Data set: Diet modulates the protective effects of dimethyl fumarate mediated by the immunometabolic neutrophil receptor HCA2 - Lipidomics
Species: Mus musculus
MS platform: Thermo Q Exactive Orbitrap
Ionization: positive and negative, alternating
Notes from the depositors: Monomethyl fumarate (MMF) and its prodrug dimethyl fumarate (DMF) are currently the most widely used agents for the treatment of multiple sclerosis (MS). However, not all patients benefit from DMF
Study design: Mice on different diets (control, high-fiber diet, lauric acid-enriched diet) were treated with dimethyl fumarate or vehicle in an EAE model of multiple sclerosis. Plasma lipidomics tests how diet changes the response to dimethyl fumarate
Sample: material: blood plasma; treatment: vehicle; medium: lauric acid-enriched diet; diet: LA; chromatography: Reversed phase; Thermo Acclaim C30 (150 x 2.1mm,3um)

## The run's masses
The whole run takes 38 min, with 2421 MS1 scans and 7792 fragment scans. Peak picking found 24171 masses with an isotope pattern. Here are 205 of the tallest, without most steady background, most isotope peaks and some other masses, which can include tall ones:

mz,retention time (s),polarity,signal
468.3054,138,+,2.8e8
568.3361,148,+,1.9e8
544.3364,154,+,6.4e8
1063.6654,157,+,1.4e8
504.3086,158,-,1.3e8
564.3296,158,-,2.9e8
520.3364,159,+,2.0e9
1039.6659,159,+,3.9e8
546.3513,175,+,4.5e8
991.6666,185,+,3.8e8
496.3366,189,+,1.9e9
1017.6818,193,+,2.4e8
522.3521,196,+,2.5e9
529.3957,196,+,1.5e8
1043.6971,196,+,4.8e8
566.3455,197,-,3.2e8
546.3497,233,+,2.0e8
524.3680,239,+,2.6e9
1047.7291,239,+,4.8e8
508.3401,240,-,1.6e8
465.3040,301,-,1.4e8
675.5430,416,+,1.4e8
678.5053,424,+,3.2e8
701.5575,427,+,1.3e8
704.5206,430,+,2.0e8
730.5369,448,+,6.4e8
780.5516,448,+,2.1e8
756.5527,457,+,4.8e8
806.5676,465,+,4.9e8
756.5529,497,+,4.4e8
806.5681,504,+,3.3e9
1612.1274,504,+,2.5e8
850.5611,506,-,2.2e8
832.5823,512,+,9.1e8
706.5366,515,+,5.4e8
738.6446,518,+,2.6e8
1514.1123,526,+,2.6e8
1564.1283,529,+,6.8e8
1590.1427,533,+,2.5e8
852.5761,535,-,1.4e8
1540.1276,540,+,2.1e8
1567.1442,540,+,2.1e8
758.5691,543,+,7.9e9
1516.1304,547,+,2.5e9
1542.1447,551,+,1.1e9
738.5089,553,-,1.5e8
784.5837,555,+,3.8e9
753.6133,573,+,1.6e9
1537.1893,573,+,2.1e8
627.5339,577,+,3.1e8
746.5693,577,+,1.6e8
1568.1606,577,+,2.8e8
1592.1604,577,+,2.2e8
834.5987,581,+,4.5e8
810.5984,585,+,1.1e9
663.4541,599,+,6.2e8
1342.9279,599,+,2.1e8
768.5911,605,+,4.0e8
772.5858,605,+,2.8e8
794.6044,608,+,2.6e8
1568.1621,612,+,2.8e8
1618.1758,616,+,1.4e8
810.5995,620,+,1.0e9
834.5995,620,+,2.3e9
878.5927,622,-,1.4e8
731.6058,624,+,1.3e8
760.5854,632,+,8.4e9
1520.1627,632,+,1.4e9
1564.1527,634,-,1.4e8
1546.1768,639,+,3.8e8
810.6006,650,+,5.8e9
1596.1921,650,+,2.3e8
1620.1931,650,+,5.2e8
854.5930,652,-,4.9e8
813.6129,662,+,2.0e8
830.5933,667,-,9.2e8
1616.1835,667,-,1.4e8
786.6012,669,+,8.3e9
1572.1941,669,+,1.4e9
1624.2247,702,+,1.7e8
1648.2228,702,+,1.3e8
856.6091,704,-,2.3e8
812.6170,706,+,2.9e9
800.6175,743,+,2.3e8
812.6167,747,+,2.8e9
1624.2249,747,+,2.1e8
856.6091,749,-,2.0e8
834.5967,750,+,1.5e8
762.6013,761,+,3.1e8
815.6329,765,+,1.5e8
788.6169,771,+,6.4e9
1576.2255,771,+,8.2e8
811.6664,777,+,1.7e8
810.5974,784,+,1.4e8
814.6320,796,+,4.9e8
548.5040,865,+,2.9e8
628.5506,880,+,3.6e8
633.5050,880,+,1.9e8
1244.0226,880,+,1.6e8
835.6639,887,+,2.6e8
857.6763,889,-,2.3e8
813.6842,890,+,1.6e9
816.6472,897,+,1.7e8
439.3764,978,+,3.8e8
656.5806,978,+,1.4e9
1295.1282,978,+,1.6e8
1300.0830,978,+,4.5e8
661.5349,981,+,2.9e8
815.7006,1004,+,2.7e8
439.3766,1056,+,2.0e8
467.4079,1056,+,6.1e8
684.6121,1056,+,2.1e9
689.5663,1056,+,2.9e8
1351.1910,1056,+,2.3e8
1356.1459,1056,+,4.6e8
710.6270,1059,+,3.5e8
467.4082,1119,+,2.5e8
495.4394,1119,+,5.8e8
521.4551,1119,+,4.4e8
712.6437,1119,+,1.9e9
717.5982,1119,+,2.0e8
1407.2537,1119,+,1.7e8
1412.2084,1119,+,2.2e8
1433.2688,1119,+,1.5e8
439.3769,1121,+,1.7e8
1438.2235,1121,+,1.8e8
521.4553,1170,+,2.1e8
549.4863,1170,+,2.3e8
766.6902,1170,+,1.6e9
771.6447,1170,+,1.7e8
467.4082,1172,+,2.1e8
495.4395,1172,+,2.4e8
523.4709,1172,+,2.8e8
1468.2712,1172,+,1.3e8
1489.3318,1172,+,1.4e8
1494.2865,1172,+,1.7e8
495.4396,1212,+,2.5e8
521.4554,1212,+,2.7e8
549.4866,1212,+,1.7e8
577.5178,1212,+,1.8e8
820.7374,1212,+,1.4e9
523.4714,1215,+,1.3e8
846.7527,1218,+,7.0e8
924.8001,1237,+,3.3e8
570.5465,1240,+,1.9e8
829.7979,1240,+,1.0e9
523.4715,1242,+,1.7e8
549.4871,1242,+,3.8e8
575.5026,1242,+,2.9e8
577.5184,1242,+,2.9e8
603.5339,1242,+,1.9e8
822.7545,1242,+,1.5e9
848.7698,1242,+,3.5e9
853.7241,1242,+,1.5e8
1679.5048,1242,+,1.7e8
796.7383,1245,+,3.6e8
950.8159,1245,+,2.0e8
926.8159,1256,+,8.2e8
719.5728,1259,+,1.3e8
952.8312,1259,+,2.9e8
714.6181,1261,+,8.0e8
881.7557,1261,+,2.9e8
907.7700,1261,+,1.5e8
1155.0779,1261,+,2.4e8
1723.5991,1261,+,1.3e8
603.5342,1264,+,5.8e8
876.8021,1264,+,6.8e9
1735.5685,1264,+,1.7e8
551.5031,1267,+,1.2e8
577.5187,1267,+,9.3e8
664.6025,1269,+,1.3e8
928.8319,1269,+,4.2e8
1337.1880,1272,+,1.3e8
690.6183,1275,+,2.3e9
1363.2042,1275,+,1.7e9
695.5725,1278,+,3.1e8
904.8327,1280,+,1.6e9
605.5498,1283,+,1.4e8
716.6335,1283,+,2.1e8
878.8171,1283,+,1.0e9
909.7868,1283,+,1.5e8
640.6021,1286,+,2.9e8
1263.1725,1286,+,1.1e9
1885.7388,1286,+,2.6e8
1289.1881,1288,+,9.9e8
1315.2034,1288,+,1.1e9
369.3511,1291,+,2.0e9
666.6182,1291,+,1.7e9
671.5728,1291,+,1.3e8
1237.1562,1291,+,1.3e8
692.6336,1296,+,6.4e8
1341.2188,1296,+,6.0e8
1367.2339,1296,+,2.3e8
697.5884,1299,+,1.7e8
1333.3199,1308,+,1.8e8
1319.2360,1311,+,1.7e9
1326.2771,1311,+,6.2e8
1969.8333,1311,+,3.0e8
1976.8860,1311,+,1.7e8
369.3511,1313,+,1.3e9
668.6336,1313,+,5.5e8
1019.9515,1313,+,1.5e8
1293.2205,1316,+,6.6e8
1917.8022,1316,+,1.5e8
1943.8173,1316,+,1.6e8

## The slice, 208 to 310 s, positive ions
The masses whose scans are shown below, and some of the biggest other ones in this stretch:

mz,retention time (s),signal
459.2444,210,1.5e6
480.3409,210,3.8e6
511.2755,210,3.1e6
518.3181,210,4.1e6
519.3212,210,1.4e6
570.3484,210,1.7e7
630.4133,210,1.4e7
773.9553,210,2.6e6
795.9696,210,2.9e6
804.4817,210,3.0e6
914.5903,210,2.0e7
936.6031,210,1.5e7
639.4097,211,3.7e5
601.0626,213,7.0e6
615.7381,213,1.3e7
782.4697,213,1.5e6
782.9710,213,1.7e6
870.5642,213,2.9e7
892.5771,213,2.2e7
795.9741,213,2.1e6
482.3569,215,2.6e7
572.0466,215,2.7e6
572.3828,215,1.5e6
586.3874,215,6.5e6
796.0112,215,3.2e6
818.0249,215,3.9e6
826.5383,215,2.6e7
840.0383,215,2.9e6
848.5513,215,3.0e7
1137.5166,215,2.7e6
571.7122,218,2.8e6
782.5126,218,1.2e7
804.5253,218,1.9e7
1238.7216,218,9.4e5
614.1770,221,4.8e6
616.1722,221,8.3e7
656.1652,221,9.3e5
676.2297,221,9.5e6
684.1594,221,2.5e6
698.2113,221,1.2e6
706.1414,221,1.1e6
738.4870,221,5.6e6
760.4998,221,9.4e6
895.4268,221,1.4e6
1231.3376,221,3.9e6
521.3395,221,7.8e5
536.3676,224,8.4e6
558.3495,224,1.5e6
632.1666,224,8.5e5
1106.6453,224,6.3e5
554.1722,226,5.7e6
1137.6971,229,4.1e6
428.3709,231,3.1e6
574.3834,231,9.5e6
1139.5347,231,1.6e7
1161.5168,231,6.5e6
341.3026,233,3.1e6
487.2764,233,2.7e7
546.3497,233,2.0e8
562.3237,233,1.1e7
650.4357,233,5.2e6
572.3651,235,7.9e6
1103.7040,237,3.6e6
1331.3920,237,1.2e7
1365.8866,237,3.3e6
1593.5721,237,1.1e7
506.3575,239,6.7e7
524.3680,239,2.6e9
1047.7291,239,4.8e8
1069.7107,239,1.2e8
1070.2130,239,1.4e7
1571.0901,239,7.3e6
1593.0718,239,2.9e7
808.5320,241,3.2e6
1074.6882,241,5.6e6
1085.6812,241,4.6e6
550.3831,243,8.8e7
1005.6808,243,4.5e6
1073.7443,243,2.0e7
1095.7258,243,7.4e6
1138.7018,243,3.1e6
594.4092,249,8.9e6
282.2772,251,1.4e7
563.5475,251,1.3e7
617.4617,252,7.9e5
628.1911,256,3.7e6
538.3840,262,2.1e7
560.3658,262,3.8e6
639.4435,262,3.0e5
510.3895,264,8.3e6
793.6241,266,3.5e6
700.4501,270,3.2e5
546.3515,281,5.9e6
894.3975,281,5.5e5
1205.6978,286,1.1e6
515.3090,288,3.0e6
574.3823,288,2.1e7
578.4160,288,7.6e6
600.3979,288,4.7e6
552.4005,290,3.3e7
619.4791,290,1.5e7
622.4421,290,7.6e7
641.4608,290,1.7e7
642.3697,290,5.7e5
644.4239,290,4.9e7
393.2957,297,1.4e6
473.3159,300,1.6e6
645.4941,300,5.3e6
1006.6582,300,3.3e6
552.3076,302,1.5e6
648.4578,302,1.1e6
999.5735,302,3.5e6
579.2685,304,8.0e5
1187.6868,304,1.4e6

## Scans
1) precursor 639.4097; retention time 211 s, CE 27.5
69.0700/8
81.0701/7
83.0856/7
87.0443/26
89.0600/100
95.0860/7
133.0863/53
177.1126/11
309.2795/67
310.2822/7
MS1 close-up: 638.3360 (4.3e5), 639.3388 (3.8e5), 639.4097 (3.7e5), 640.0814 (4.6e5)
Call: Low-mass fragments fit 95.0860 C7H11+, 89.0600 C4H9O2+, 87.0443 C4H7O2+, 83.0856 C6H11+, 81.0701 C6H9+, 69.0700 C5H9+. Possible markers: 89.0600 (polyethylene glycol unit). Formula candidates: C35H59O10+ 0.14. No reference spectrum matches. The spectrum may be mixed.

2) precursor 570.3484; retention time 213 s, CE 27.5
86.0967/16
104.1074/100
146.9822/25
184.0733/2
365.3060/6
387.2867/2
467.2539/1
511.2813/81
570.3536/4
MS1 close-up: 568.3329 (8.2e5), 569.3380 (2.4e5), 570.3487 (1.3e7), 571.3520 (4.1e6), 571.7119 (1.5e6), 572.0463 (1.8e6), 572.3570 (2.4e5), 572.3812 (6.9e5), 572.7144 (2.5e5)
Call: Tentatively the lipid LPC 20:2 (C28H54NO7P, [M+Na]+).
Peaks:
m/z 570.3536 C28H54NNaO7P+ (precursor)
m/z 511.2813 C25H45NaO7P+ loss of C3H9N
m/z 146.9822 C2H5NaO4P+
m/z 104.1074 C5H14NO+
m/z 86.0967 C5H12N+

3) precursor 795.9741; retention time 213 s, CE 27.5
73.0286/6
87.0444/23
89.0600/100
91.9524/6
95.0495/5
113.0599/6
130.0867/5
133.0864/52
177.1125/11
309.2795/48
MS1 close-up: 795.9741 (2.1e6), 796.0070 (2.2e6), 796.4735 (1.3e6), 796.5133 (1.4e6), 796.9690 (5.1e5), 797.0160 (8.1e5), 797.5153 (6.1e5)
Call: Low-mass fragments fit 89.0600 C4H9O2+, 87.0444 C4H7O2+, 73.0286 C3H5O2+. Possible markers: 89.0600 (polyethylene glycol unit). No confident formula. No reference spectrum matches. The spectrum may be mixed.

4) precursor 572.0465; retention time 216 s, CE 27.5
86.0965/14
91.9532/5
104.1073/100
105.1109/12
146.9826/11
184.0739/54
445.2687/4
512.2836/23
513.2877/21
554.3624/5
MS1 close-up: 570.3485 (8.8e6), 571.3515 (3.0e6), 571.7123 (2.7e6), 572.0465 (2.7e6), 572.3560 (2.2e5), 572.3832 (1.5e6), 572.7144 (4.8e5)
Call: Low-mass fragments fit 104.1073 C5H14NO+, 86.0965 C5H12N+. Possible markers: 104.1073 (choline). No confident formula. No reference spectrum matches. The spectrum may be mixed.

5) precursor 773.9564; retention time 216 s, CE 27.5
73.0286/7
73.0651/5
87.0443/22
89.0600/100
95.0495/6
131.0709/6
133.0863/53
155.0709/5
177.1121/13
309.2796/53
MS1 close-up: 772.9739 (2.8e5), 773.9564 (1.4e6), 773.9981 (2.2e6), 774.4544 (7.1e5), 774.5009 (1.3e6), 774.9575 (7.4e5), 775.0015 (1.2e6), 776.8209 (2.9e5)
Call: Low-mass fragments fit 89.0600 C4H9O2+, 87.0443 C4H7O2+, 73.0286 C3H5O2+. Possible markers: 89.0600 (polyethylene glycol unit). No confident formula. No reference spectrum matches. The spectrum may be mixed.

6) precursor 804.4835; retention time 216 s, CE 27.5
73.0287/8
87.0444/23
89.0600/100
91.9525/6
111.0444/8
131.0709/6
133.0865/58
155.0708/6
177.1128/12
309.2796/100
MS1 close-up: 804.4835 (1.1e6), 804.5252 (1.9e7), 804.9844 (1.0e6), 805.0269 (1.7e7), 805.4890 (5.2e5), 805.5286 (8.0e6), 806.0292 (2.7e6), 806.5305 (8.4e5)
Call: Low-mass fragments fit 89.0600 C4H9O2+, 87.0444 C4H7O2+, 73.0287 C3H5O2+. Possible markers: 89.0600 (polyethylene glycol unit). No confident formula. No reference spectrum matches. The spectrum may be mixed.

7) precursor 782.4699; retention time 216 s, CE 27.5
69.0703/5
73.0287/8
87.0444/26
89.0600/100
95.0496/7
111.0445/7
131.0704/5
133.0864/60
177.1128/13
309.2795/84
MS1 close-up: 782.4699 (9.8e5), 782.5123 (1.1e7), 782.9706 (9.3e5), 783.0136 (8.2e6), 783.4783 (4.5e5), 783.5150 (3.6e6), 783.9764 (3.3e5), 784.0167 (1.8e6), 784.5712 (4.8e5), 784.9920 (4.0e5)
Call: Low-mass fragments fit 89.0600 C4H9O2+, 87.0444 C4H7O2+, 73.0287 C3H5O2+, 69.0703 C5H9+. Possible markers: 89.0600 (polyethylene glycol unit). No confident formula. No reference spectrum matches. The spectrum may be mixed.

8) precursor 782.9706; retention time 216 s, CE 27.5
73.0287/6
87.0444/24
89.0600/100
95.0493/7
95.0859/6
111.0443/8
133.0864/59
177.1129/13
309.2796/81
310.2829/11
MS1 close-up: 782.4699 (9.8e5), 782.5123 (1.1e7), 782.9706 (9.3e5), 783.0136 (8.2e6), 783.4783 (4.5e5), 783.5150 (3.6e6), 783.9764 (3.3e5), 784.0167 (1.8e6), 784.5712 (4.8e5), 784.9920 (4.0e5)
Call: Low-mass fragments fit 95.0859 C7H11+, 89.0600 C4H9O2+, 87.0444 C4H7O2+, 73.0287 C3H5O2+. Possible markers: 89.0600 (polyethylene glycol unit). No confident formula. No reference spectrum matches. The spectrum may be mixed.

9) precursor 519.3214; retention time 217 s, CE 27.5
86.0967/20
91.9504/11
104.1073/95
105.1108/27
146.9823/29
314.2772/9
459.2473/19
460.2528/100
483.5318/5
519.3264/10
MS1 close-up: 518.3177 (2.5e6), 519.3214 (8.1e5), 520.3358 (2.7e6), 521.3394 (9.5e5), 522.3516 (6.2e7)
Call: Tentative composition C24H50NNaO7P+. What was isolated is the M+1 isotope of that ion.

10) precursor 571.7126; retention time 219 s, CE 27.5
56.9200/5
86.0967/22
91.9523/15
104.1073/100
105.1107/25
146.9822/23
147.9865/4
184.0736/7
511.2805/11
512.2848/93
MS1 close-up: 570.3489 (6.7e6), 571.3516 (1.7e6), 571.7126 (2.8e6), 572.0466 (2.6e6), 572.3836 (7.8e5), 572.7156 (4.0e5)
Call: Low-mass fragments fit 104.1073 C5H14NO+, 86.0967 C5H12N+. Possible markers: 104.1073 (choline). No confident formula. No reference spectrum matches. The spectrum may be mixed.

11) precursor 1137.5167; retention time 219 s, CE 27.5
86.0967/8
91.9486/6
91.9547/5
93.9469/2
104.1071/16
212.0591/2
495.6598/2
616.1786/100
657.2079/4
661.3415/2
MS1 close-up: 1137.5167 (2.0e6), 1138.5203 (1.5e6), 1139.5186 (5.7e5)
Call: Low-mass fragments fit 104.1071 C5H14NO+, 86.0967 C5H12N+. Possible markers: 104.1071 (choline). No confident formula. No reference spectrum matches.

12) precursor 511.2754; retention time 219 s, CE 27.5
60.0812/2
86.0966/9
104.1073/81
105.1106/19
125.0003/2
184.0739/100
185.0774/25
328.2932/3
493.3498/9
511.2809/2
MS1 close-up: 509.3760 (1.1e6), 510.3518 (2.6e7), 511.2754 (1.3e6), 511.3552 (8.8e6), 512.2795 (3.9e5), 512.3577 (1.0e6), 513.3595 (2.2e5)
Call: Low-mass fragments fit 104.1073 C5H14NO+, 86.0966 C5H12N+. Possible markers: 104.1073 (choline). No confident formula. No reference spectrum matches. The spectrum may be mixed.

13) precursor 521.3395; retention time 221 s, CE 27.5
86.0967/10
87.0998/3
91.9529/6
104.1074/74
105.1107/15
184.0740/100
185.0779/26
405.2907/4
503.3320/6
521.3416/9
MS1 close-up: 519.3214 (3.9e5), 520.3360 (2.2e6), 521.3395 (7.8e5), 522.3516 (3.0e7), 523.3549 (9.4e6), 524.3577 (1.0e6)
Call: Tentatively the lipid LPC 18:2 (C26H50NO7P, [M+H]+). What was isolated is the M+1 isotope of that ion.

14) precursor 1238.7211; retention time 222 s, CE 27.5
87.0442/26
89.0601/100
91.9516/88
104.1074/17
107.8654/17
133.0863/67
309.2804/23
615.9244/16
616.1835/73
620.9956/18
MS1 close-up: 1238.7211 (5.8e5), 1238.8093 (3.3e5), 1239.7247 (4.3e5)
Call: Low-mass fragments fit 104.1074 C5H14NO+, 89.0601 C4H9O2+, 87.0442 C4H7O2+. Possible markers: 104.1074 (choline), 89.0601 (polyethylene glycol unit). No confident formula. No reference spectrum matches.

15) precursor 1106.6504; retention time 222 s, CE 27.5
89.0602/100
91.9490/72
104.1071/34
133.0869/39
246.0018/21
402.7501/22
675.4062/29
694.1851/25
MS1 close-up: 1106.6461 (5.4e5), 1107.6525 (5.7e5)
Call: Low-mass fragments fit 104.1071 C5H14NO+, 89.0602 C4H9O2+. Possible markers: 104.1071 (choline), 89.0602 (polyethylene glycol unit). No confident formula. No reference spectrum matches.

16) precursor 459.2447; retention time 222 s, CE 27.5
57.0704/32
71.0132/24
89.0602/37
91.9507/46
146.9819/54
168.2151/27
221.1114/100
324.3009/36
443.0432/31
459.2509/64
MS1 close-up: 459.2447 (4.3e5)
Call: Low-mass fragments fit 89.0602 C4H9O2+, 71.0132 C3H3O2+, 57.0704 C4H9+. Possible markers: 89.0602 (polyethylene glycol unit). No confident formula. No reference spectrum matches.

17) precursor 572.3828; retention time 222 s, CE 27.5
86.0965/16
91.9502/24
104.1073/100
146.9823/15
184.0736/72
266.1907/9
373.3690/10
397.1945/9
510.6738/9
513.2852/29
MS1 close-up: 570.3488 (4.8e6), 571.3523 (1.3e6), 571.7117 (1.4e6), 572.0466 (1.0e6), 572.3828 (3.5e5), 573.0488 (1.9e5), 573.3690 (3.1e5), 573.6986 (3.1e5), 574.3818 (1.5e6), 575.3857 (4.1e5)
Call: Low-mass fragments fit 104.1073 C5H14NO+, 86.0965 C5H12N+. Possible markers: 104.1073 (choline). No confident formula. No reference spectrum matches. The spectrum may be mixed.

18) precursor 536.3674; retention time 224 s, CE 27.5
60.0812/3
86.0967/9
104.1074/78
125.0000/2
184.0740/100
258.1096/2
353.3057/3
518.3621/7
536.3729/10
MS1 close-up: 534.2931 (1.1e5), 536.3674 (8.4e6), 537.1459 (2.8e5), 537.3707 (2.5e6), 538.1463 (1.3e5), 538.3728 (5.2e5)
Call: Likely formula C27H54NO7P ([M+H]+, ion C27H55NO7P+). Class: Glycerophospholipids.
Structure candidates for C27H54NO7P [M+H]+, most likely first:
0.13 CCCCCCC1CC1CCCCCCCCCC(=O)OCC(O)COP(=O)([O-])OCC[N+](C)(C)C
0.87 none of these
Peaks:
m/z 536.3729 C27H55NO7P+ (precursor)
m/z 518.3621 C27H53NO6P+ loss of H2O
m/z 184.0740 C5H15NO4P+
m/z 104.1074 C5H14NO+
m/z 86.0967 C5H12N+

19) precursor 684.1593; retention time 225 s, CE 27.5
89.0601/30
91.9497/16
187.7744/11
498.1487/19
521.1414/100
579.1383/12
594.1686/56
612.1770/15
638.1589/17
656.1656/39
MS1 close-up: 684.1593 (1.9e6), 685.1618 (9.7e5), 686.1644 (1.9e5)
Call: Mass differences fit CO to 656.1656, CH2O2 to 638.1589. Low-mass fragments fit 89.0601 C4H9O2+. Possible markers: 89.0601 (polyethylene glycol unit). No confident formula. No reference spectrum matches.

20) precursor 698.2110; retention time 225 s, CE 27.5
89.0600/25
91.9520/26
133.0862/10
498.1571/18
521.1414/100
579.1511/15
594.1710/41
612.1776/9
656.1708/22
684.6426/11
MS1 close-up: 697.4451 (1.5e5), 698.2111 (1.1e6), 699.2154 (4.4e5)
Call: Mass differences fit C3H6 to 656.1708. Low-mass fragments fit 89.0600 C4H9O2+. Possible markers: 89.0600 (polyethylene glycol unit). No confident formula. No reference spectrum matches.

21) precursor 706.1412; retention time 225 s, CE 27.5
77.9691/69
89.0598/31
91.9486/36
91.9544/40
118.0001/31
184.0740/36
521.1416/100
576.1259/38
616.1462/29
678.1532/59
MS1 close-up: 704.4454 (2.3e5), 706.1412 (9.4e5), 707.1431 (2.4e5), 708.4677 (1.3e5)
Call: Mass differences fit CO to 678.1532. Low-mass fragments fit 89.0598 C4H9O2+. Possible markers: 89.0598 (polyethylene glycol unit). No confident formula. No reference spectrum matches.

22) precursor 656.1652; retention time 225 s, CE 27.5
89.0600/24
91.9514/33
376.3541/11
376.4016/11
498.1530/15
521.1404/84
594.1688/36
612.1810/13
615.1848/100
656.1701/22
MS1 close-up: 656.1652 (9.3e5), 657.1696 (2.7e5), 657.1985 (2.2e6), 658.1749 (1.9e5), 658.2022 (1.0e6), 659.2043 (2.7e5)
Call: Mass differences fit CO2 to 612.1810. Low-mass fragments fit 89.0600 C4H9O2+. Possible markers: 89.0600 (polyethylene glycol unit). No confident formula. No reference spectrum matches.

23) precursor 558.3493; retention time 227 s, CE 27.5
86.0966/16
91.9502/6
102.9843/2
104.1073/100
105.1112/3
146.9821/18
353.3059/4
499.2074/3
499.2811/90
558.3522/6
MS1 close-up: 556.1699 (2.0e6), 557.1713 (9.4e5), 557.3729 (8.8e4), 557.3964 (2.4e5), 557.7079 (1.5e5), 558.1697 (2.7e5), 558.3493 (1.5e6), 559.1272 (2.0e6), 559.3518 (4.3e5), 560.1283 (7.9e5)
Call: Comes out with scan 18, and the two masses fit one molecule, C27H54NO7P, as [M+H]+ there and [M+Na]+ here. Tentatively the lipid LPC 19:1 (C27H54NO7P, [M+Na]+).
Peaks:
m/z 558.3522 C27H54NNaO7P+ (precursor)
m/z 499.2811 C24H45NaO7P+ loss of C3H9N
m/z 146.9821 C2H5NaO4P+
m/z 104.1073 C5H14NO+
m/z 86.0966 C5H12N+

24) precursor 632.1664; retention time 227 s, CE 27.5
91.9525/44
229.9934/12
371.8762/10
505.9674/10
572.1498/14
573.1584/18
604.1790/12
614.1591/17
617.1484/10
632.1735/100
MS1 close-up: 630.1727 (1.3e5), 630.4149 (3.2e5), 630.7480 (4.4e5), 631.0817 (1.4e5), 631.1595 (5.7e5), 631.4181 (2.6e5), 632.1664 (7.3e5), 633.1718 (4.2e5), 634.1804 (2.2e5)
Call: Mass differences fit H2O to 614.1591, C2H4O2 to 572.1498. No confident formula. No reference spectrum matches.

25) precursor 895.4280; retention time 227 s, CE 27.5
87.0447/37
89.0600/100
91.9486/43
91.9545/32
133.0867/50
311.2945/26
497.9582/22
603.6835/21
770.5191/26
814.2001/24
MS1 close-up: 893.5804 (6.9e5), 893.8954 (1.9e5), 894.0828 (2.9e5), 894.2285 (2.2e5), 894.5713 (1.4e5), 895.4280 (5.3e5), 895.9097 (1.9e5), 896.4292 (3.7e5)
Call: Low-mass fragments fit 89.0600 C4H9O2+, 87.0447 C4H7O2+. Possible markers: 89.0600 (polyethylene glycol unit). No confident formula. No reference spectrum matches.

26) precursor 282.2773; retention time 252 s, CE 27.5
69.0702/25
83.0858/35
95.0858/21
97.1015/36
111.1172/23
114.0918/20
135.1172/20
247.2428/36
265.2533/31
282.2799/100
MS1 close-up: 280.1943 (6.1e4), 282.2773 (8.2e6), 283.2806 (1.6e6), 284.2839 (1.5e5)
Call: [M+H]+ of FA 18:1 amide, C18H35NO; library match, given at the level the spectrum supports.
Peaks:
m/z 282.2799 C18H36NO+ (precursor)
m/z 265.2533 C18H33O+ loss of NH3
m/z 247.2428 C18H31+ loss of H2O + NH3
m/z 135.1172 C10H15+
m/z 114.0918 C6H12NO+
m/z 111.1172 C8H15+
m/z 97.1015 C7H13+
m/z 95.0858 C7H11+
m/z 83.0858 C6H11+
m/z 69.0702 C5H9+

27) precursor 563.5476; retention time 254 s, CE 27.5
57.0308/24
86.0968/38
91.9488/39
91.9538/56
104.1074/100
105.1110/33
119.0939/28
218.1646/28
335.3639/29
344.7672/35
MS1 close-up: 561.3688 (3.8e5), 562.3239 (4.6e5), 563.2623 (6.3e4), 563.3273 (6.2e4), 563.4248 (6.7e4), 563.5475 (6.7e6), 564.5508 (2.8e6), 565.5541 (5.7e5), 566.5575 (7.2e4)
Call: Low-mass fragments fit 104.1074 C5H14NO+, 86.0968 C5H12N+. Possible markers: 104.1074 (choline), 86.0968 (leucine or isoleucine immonium). No confident formula. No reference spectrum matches.

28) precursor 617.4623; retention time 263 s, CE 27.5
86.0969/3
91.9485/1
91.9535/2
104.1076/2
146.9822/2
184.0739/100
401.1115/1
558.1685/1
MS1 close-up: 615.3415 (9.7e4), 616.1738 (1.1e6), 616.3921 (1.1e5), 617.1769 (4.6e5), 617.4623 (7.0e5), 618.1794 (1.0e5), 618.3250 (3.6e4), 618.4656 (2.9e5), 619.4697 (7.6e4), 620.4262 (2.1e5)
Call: Level 3: SM 28:2;O2 | C33H65N2O6P | [M+H]+. Sum composition; the individual chains are not resolved.
Peaks:
m/z 184.0739 C5H15NO4P+

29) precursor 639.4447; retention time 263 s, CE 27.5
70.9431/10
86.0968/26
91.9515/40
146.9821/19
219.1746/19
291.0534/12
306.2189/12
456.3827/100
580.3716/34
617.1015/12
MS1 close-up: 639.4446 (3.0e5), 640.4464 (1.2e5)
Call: Tentatively the lipid SM 28:2;O2 (C33H65N2O6P, [M+Na]+).
Peaks:
m/z 580.3716 C30H56NNaO6P+ loss of C3H9N
m/z 146.9821 C2H5NaO4P+
m/z 86.0968 C5H12N+

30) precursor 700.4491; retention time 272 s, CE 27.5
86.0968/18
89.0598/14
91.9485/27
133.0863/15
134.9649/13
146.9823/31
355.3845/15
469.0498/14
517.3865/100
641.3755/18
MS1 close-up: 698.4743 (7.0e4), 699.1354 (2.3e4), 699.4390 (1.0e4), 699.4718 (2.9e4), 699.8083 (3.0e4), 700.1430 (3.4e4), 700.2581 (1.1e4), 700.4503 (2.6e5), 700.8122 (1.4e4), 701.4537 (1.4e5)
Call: The ion is C35H68NNaO9P+. Another ion of the same compound would help confirm this.
Peaks:
m/z 641.3755 C32H59NaO9P+ loss of C3H9N
m/z 146.9823 C2H5NaO4P+
m/z 86.0968 C5H12N+

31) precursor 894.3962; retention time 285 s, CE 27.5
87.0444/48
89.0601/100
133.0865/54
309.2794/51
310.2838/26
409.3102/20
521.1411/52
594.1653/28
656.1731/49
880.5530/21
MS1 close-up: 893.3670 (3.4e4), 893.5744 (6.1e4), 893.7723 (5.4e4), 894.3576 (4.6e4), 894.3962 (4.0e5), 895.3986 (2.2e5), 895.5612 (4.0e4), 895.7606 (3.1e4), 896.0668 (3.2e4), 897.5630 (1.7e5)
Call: Low-mass fragments fit 89.0601 C4H9O2+, 87.0444 C4H7O2+. Possible markers: 89.0601 (polyethylene glycol unit). No confident formula. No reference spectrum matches.

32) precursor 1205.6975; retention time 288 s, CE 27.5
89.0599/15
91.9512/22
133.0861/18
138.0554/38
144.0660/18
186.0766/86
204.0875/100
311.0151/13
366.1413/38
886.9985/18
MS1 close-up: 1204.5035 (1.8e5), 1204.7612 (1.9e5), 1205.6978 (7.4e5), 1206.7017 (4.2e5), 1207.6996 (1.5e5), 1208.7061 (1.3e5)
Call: Low-mass fragments fit 144.0660 C6H10NO3+, 89.0599 C4H9O2+. No confident formula. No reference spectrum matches.

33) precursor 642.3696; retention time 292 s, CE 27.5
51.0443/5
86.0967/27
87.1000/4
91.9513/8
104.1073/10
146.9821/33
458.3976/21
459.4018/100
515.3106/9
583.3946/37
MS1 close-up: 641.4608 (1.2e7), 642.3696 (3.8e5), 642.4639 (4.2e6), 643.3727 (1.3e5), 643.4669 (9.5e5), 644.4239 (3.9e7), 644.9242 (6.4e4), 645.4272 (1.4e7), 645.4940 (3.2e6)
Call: Low-mass fragments fit 104.1073 C5H14NO+, 86.0967 C5H12N+. Possible markers: 86.0967 (leucine or isoleucine immonium). No confident formula. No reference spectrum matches. The spectrum may be mixed.

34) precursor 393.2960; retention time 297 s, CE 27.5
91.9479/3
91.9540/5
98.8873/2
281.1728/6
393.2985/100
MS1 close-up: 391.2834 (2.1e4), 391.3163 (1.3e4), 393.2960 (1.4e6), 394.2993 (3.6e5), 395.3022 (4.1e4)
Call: Tentatively Di(2-ethylhexyl) adipate, CCCCC(CC)COC(=O)CCCCC(=O)OCC(CC)CCCC (C22H42O4, [M+Na]+).

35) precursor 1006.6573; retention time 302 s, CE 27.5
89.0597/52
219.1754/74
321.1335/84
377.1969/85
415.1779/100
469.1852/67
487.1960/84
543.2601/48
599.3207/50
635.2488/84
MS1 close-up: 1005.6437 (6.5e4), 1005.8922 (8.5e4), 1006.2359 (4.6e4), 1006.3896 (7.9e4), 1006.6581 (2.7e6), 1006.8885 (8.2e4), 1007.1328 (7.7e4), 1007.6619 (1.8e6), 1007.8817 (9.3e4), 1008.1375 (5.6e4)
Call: Low-mass fragments fit 89.0597 C4H9O2+. Possible markers: 89.0597 (polyethylene glycol unit). No confident formula. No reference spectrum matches.

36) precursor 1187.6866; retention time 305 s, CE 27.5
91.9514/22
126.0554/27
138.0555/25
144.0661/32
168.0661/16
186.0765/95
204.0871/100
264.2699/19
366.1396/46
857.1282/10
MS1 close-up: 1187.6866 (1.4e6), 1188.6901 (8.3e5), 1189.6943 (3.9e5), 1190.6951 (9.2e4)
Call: Low-mass fragments fit 144.0661 C6H10NO3+. No confident formula. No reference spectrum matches.

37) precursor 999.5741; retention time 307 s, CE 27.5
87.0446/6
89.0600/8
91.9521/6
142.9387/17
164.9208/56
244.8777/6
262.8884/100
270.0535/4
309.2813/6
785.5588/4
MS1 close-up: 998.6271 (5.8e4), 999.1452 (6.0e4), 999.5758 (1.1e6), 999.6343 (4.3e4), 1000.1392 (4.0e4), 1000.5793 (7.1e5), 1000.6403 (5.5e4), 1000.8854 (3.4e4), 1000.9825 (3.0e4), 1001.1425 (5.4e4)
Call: Low-mass fragments fit 89.0600 C4H9O2+, 87.0446 C4H7O2+. No confident formula. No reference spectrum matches.

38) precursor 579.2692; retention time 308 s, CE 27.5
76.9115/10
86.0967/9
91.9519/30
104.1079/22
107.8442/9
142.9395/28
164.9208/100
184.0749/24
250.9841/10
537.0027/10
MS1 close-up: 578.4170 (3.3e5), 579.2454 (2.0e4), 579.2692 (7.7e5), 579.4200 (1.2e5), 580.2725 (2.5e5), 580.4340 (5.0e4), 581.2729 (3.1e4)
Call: Low-mass fragments fit 104.1079 C5H14NO+, 86.0967 C5H12N+. Possible markers: 104.1079 (choline). No confident formula. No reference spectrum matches.

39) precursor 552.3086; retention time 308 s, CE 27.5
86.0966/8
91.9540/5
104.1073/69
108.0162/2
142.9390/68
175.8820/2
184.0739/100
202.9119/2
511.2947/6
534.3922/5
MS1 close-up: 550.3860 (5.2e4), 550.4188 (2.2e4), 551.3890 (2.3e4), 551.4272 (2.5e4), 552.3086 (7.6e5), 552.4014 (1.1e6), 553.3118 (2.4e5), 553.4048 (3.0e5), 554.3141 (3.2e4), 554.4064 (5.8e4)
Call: Low-mass fragments fit 104.1073 C5H14NO+, 86.0966 C5H12N+. Possible markers: 104.1073 (choline). No confident formula. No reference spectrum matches. The spectrum may be mixed.

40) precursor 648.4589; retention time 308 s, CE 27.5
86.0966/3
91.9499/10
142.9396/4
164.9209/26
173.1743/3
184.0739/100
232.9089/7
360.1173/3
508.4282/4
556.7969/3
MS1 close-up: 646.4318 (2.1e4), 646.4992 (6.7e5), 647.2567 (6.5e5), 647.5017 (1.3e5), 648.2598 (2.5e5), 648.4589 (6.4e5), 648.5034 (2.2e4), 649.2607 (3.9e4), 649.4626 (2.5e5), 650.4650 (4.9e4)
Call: Level 3: PC 26:1 | C34H66NO8P | [M+H]+.
Peaks:
m/z 184.0739 C5H15NO4P+

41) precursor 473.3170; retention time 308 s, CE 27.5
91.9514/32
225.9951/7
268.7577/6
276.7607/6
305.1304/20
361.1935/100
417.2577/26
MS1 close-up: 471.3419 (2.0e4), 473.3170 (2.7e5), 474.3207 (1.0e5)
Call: Tentative composition C29H46O3P+. Class: Benzene and substituted derivatives.
Peaks:
m/z 417.2577 C25H38O3P+ loss of C4H8
m/z 361.1935 C21H30O3P+
m/z 305.1304 C17H22O3P+

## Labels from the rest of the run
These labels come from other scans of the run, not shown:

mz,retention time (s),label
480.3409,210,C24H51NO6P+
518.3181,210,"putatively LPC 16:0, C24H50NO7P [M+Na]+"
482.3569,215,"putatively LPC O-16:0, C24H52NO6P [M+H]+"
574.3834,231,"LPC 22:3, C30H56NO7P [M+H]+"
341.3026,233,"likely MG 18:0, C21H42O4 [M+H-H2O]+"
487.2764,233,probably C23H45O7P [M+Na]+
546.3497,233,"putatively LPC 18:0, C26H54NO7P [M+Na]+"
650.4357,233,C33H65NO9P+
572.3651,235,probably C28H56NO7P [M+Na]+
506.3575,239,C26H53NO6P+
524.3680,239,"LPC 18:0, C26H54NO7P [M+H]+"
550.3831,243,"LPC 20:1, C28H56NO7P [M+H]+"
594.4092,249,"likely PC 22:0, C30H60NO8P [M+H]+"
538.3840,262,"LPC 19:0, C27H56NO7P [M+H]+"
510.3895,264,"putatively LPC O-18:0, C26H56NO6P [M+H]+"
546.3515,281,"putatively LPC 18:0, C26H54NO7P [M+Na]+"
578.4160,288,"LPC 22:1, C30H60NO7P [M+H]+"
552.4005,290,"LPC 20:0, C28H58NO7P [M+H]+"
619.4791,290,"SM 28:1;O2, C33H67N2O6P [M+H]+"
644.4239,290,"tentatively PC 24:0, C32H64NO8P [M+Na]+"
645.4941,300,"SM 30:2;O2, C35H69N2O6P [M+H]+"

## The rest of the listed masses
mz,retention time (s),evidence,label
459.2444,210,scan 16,unknown
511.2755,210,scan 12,unknown
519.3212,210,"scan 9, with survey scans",probably an isotope peak of 518.3181
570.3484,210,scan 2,"tentatively LPC 20:2, C28H54NO7P [M+Na]+"
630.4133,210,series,"probably a PEG-type polymer or detergent, in a series with steps of C2H4O"
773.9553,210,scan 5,unknown
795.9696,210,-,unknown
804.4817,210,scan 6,unknown
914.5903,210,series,"probably a PEG-type polymer or detergent, in a series with steps of C2H4O"
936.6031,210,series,"probably a PEG-type polymer or detergent, in a series with steps of C2H4O"
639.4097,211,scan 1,unknown
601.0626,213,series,"probably a PEG-type polymer or detergent, in a series with steps of C2H4O"
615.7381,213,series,"probably a PEG-type polymer or detergent, in a series with steps of C2H4O"
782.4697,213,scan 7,unknown
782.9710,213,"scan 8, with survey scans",probably an isotope peak of 782.4697
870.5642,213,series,"probably a PEG-type polymer or detergent, in a series with steps of C2H4O"
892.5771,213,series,"probably a PEG-type polymer or detergent, in a series with steps of C2H4O"
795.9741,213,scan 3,unknown
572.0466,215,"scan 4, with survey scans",probably an isotope peak of 571.7122
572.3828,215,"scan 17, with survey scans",probably an isotope peak of 571.7122
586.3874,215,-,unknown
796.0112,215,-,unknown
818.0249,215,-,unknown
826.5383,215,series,"probably a PEG-type polymer or detergent, in a series with steps of C2H4O"
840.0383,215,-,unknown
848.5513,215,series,"probably a PEG-type polymer or detergent, in a series with steps of C2H4O"
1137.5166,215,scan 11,unknown
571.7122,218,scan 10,unknown
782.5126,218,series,"probably a PEG-type polymer or detergent, in a series with steps of C2H4O"
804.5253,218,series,"probably a PEG-type polymer or detergent, in a series with steps of C2H4O"
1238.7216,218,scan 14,unknown
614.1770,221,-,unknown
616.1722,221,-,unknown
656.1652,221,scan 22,unknown
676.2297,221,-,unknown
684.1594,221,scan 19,unknown
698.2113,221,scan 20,unknown
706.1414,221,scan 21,unknown
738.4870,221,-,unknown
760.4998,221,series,"probably a PEG-type polymer or detergent, in a series with steps of C2H4O"
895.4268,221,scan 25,unknown
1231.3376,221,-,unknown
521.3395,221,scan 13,perhaps an isotope peak of C26H51NO7P+
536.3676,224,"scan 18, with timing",probably [M+H]+ of the molecule that gives 558.3495 (tentatively LPC 19:1)
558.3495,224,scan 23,"tentatively LPC 19:1, C27H54NO7P [M+Na]+"
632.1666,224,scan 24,unknown
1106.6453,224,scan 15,unknown
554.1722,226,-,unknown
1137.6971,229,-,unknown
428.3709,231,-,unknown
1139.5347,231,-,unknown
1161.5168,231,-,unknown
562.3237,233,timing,probably [M+K]+ of the molecule that gives 546.3497 (putatively LPC 18:0)
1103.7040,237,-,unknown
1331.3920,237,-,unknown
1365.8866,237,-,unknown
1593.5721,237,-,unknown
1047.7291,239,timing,probably [2M+H]+ of the molecule that gives 524.3680 (LPC 18:0)
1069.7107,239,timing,probably [2M+Na]+ of the molecule that gives 524.3680 (LPC 18:0)
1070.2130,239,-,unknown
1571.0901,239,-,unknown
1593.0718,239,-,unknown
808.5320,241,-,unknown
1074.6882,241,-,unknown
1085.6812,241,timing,probably [2M+K]+ of the molecule that gives 524.3680 (LPC 18:0)
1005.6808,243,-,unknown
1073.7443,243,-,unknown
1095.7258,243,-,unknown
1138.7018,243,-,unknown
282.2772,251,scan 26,"putatively FA 18:1 amide, C18H35NO [M+H]+, usually a lab contaminant"
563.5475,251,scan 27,unknown
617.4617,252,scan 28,"SM 28:2;O2, C33H65N2O6P [M+H]+"
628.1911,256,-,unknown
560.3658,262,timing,probably [M+Na]+ of the molecule that gives 538.3840 (LPC 19:0)
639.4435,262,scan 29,"tentatively SM 28:2;O2, C33H65N2O6P [M+Na]+"
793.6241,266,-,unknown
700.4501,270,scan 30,probably C35H68NNaO9P+
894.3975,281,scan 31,unknown
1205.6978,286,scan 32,unknown
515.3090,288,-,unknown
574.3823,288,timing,probably [M+Na]+ of the molecule that gives 552.4005 (LPC 20:0)
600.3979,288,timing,probably [M+Na]+ of the molecule that gives 578.4160 (LPC 22:1)
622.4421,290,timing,probably [M+H]+ of the molecule that gives 644.4239 (tentatively PC 24:0)
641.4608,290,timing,probably [M+Na]+ of the molecule that gives 619.4791 (SM 28:1;O2)
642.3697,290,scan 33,unknown
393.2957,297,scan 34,"tentatively Di(2-ethylhexyl) adipate, C22H42O4 [M+Na]+, usually a lab contaminant"
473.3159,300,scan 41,tentatively C29H46O3P+
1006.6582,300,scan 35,unknown
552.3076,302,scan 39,unknown
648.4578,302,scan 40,"PC 26:1, C34H66NO8P [M+H]+"
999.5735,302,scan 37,unknown
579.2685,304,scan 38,unknown
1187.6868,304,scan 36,unknown

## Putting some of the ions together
- At 224 s, 2 masses probably come from one molecule, tentatively LPC 19:1 (C27H54NO7P): 558.3495 [M+Na]+ and 536.3676 [M+H]+.
- At 233 s, 2 masses probably come from one molecule, putatively LPC 18:0 (C26H54NO7P): 546.3497 [M+Na]+ and 562.3237 [M+K]+.
- At 239 s, 4 masses probably come from one molecule, LPC 18:0 (C26H54NO7P): 524.3680 [M+H]+, 1047.7291 [2M+H]+, 1069.7107 [2M+Na]+ and 1085.6812 [2M+K]+.
- At 262 s, 2 masses probably come from one molecule, LPC 19:0 (C27H56NO7P): 538.3840 [M+H]+ and 560.3658 [M+Na]+.
- At 288 s, 2 masses probably come from one molecule, LPC 22:1 (C30H60NO7P): 578.4160 [M+H]+ and 600.3979 [M+Na]+.
- At 290 s, 2 masses probably come from one molecule, LPC 20:0 (C28H58NO7P): 552.4005 [M+H]+ and 574.3823 [M+Na]+.
- At 290 s, 2 masses probably come from one molecule, SM 28:1;O2 (C33H67N2O6P): 619.4791 [M+H]+ and 641.4608 [M+Na]+.
- At 290 s, 2 masses probably come from one molecule, tentatively PC 24:0 (C32H64NO8P): 644.4239 [M+Na]+ and 622.4421 [M+H]+.